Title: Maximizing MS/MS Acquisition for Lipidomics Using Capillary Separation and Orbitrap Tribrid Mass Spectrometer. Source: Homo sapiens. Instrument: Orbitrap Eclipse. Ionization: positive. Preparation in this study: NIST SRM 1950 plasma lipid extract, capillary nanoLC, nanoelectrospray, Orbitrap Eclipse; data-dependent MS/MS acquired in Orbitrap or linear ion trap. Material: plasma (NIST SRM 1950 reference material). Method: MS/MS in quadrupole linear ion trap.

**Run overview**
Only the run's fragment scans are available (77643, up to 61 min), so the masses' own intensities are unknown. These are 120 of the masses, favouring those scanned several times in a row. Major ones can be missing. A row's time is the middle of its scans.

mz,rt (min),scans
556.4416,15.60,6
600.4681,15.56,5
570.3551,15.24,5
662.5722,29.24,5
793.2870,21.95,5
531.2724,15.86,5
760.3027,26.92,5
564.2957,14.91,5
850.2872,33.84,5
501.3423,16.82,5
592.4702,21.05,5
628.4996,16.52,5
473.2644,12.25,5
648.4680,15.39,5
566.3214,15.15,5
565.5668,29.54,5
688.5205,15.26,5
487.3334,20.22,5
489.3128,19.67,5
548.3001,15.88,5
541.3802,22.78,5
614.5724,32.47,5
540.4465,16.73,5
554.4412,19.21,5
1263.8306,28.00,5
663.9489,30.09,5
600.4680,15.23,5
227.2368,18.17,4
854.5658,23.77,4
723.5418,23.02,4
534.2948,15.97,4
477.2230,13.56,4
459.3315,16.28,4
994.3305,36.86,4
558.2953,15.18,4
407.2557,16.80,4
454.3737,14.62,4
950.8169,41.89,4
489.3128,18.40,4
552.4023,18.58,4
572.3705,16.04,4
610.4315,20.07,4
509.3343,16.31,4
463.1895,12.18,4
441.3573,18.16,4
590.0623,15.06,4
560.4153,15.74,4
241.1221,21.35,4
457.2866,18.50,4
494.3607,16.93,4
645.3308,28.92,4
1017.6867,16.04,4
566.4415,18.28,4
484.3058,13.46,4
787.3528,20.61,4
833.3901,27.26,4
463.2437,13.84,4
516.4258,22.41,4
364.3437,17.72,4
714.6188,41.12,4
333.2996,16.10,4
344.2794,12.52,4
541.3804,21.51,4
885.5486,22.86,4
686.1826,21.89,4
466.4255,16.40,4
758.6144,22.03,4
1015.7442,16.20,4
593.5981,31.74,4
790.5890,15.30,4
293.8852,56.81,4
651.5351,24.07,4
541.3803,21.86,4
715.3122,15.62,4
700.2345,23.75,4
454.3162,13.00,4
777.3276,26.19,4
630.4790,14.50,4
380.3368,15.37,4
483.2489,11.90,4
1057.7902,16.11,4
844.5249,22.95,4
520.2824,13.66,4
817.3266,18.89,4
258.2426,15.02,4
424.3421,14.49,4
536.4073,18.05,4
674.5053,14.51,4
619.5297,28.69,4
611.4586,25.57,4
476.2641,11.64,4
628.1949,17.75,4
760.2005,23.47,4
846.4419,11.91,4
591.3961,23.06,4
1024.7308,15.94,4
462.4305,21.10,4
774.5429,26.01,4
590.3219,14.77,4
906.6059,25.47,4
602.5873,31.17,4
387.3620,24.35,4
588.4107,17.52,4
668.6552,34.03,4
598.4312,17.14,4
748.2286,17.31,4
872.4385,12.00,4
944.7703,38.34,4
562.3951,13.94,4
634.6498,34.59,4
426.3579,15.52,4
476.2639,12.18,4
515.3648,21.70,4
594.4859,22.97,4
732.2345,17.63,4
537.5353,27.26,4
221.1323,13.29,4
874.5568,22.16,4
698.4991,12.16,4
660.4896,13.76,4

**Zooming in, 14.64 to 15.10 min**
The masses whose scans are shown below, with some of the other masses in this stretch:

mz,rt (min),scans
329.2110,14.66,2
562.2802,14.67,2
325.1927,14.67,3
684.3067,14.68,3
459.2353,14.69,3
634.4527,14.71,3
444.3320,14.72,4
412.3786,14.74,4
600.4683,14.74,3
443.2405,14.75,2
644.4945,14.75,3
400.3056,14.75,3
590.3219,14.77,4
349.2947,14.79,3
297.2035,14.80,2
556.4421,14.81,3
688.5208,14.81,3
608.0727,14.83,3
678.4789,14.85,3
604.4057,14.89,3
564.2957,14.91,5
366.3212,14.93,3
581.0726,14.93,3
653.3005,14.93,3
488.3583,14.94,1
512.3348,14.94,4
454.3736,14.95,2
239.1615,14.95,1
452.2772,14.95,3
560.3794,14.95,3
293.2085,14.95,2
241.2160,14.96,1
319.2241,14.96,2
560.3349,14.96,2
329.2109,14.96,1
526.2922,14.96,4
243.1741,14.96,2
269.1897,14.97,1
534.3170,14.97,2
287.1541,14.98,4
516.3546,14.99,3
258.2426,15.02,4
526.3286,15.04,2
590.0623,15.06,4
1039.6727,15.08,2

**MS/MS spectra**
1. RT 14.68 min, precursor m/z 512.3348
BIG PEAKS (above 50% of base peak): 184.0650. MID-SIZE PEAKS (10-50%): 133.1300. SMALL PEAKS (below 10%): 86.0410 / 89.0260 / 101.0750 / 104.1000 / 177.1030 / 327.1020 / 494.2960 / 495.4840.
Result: The ion is C24H51NO8P+. A better scan would help confirm this.

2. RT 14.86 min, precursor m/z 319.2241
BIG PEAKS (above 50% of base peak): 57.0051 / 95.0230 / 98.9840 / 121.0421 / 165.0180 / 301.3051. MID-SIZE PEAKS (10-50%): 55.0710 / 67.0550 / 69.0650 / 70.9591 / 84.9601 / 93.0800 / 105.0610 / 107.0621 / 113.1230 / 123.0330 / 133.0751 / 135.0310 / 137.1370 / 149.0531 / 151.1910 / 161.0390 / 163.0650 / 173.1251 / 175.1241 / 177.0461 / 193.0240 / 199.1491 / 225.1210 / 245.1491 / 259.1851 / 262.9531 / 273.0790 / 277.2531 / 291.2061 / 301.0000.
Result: No formula scored well. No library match.

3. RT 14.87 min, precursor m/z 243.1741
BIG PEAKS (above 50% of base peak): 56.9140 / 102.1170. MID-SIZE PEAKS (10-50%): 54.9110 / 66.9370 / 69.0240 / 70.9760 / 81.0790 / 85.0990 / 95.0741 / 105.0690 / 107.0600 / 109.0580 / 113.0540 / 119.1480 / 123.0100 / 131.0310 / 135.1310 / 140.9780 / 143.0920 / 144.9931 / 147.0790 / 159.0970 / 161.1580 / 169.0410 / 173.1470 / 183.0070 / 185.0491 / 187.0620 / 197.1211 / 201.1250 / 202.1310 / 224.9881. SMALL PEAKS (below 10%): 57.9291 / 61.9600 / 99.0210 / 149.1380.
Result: No formula scored well. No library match.

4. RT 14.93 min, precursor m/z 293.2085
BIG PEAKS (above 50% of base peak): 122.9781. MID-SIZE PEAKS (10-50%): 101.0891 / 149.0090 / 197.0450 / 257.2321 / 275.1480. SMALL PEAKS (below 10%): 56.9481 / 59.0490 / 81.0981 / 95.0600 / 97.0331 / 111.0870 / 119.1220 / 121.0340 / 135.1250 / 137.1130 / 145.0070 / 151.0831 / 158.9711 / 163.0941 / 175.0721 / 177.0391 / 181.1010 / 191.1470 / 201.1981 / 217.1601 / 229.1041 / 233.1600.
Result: Precursor loses HCl to 257.2321. No formula scored well. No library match.

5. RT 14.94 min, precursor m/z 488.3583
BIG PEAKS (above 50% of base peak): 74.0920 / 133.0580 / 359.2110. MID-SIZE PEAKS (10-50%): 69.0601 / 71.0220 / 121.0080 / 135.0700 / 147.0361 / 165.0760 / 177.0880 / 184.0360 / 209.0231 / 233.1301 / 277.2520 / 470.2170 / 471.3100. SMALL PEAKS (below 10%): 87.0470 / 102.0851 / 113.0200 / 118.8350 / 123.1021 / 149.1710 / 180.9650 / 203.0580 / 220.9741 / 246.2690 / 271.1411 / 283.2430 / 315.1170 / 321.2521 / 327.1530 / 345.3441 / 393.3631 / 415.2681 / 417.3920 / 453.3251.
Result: The ion is C26H50NO7+. A better scan would help confirm this.

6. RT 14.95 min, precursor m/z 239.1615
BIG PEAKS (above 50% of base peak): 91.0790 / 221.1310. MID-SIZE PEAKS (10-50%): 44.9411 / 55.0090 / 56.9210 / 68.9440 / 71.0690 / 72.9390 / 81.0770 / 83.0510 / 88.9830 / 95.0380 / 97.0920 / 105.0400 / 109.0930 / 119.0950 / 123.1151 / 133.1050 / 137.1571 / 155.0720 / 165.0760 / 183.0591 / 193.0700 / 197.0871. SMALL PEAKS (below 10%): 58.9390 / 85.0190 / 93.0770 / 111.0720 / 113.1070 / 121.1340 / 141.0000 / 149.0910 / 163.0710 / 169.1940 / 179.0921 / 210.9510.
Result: No formula scored well. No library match.

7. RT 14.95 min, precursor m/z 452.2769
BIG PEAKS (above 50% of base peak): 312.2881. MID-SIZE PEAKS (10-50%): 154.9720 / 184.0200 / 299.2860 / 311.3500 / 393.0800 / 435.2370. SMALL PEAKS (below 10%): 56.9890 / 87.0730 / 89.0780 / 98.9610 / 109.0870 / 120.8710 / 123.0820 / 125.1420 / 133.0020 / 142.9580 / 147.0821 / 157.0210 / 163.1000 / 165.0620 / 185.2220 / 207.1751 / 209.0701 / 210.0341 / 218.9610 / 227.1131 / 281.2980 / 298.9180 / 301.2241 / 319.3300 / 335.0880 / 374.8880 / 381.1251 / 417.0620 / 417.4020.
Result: Best ion formula, uncertain: C21H43NO7P+.

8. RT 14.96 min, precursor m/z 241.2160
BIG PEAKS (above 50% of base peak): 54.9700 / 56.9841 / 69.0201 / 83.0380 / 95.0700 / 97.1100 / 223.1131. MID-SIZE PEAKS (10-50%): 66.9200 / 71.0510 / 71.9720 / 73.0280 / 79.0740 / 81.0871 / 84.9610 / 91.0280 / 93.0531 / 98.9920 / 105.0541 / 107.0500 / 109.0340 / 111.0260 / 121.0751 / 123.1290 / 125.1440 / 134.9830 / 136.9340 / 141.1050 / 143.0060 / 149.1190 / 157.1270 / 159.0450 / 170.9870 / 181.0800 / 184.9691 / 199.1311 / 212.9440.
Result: No formula scored well. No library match.

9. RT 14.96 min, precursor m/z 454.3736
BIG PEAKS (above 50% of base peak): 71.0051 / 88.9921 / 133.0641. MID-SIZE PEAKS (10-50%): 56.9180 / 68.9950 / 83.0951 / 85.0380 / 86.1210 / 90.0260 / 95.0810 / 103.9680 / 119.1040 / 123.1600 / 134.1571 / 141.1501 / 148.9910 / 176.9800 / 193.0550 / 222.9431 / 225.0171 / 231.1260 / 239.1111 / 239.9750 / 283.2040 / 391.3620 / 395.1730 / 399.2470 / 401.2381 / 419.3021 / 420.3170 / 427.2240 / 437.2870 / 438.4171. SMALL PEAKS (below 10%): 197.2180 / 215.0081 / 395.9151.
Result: The ion is C23H52NO7+. A better scan would help confirm this. Much of the strong signal is not assigned to this ion.

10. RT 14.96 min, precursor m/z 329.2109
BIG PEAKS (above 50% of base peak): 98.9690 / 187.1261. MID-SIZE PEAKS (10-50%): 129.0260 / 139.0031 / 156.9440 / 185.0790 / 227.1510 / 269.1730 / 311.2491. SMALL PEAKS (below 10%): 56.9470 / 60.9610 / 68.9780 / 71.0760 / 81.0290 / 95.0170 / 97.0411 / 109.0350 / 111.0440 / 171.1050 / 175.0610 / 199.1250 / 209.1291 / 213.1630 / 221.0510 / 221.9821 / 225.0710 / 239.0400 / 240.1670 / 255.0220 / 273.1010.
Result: Best ion formula, uncertain: C21H29O3+. A better scan would help confirm this. Much of the strong signal is not assigned to this ion.

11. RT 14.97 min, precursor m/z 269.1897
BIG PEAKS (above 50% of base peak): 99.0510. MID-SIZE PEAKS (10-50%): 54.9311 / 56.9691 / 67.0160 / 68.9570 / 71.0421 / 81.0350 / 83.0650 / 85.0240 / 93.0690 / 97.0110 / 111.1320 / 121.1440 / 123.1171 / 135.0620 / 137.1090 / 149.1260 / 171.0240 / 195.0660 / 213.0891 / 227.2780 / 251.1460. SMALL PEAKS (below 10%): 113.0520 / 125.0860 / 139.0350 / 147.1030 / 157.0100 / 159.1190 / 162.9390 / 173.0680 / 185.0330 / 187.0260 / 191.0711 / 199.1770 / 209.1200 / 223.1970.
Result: No formula scored well. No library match.

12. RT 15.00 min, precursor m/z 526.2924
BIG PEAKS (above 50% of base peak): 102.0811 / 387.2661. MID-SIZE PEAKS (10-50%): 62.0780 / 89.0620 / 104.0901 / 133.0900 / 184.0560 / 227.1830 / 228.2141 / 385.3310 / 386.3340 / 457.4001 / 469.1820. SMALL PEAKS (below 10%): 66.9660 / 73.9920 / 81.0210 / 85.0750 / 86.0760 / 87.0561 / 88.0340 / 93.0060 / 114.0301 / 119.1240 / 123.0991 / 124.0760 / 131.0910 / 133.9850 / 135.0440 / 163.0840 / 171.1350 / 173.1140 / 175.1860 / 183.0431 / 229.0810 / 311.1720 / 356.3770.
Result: Best ion formula, uncertain: C27H45NO7P+. A better scan would help confirm this. Much of the strong signal is not assigned to this ion.

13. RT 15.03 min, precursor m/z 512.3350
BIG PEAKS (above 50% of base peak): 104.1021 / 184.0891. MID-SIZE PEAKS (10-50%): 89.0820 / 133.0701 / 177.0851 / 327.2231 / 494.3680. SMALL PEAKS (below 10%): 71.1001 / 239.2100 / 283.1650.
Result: Best ion formula, uncertain: C24H51NO8P+.

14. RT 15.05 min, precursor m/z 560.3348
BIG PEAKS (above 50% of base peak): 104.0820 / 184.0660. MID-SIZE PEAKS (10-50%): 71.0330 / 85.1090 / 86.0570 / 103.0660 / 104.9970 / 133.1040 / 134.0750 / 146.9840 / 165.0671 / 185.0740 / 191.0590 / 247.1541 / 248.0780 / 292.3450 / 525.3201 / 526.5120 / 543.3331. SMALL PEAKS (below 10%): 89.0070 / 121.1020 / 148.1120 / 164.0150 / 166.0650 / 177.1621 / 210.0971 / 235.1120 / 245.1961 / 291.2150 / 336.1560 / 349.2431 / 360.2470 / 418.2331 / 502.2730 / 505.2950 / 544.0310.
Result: The ion is C28H51NO8P+. A better scan would help confirm this.

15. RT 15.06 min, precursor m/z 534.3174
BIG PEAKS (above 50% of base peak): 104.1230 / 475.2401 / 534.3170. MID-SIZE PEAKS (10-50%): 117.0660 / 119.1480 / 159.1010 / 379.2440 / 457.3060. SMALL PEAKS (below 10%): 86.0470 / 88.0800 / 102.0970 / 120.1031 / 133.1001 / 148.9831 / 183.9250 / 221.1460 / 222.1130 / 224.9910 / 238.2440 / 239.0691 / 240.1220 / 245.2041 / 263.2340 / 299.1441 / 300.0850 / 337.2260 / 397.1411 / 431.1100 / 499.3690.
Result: Best ion formula, uncertain: C24H50NNaO8P+. This ion alone may not settle the call.

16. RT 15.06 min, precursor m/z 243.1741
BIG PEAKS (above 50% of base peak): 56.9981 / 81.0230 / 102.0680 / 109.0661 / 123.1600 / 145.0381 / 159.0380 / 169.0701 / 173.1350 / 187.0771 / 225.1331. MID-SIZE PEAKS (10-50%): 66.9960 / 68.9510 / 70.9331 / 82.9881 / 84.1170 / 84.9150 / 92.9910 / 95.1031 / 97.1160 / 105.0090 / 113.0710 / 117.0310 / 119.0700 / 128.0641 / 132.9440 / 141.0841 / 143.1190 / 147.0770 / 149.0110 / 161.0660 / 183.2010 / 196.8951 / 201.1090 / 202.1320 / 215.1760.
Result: Precursor loses C6H10O4 to 97.1160. No formula scored well. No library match.

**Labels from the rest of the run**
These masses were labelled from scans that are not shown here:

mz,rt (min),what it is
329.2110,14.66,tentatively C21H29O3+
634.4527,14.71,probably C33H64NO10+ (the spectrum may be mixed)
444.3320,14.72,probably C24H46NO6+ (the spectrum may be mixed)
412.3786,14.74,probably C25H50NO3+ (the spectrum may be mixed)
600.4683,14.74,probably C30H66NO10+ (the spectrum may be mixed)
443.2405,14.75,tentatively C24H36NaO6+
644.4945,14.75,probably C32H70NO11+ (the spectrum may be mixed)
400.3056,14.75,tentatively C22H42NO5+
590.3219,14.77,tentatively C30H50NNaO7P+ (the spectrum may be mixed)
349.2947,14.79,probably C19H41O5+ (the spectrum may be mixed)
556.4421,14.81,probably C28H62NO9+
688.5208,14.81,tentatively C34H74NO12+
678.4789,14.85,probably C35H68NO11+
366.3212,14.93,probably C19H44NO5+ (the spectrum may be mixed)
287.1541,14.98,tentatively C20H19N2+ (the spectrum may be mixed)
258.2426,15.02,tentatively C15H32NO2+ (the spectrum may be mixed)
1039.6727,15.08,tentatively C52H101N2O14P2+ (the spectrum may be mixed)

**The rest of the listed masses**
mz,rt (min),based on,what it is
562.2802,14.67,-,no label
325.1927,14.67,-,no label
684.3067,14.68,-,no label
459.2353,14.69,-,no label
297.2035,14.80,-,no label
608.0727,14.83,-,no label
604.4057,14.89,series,"likely a PEG-type polymer or detergent, one of a series with steps of C2H4O"
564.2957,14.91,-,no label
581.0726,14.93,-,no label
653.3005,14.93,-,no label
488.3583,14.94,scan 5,probably C26H50NO7+
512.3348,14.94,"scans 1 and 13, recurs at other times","probably C24H51NO8P+ (perhaps background, or a peak's tail)"
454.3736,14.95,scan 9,probably C23H52NO7+ (the spectrum may be mixed)
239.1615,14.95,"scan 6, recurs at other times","no label (perhaps background, or a peak's tail)"
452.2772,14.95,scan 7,tentatively C21H43NO7P+
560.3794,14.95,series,"likely a PEG-type polymer or detergent, one of a series with steps of C2H4O"
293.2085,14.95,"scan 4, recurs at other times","no label (perhaps background, or a peak's tail)"
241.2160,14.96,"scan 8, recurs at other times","no label (perhaps background, or a peak's tail)"
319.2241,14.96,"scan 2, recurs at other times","no label (perhaps background, or a peak's tail)"
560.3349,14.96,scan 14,probably C28H51NO8P+
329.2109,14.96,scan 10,tentatively C21H29O3+ (the spectrum may be mixed)
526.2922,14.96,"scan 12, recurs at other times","tentatively C27H45NO7P+ (the spectrum may be mixed) (perhaps background, or a peak's tail)"
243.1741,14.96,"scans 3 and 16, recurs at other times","no label (perhaps background, or a peak's tail)"
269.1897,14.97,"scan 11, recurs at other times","no label (perhaps background, or a peak's tail)"
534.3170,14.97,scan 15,tentatively C24H50NNaO8P+
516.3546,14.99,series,"likely a PEG-type polymer or detergent, one of a series with steps of C2H4O"
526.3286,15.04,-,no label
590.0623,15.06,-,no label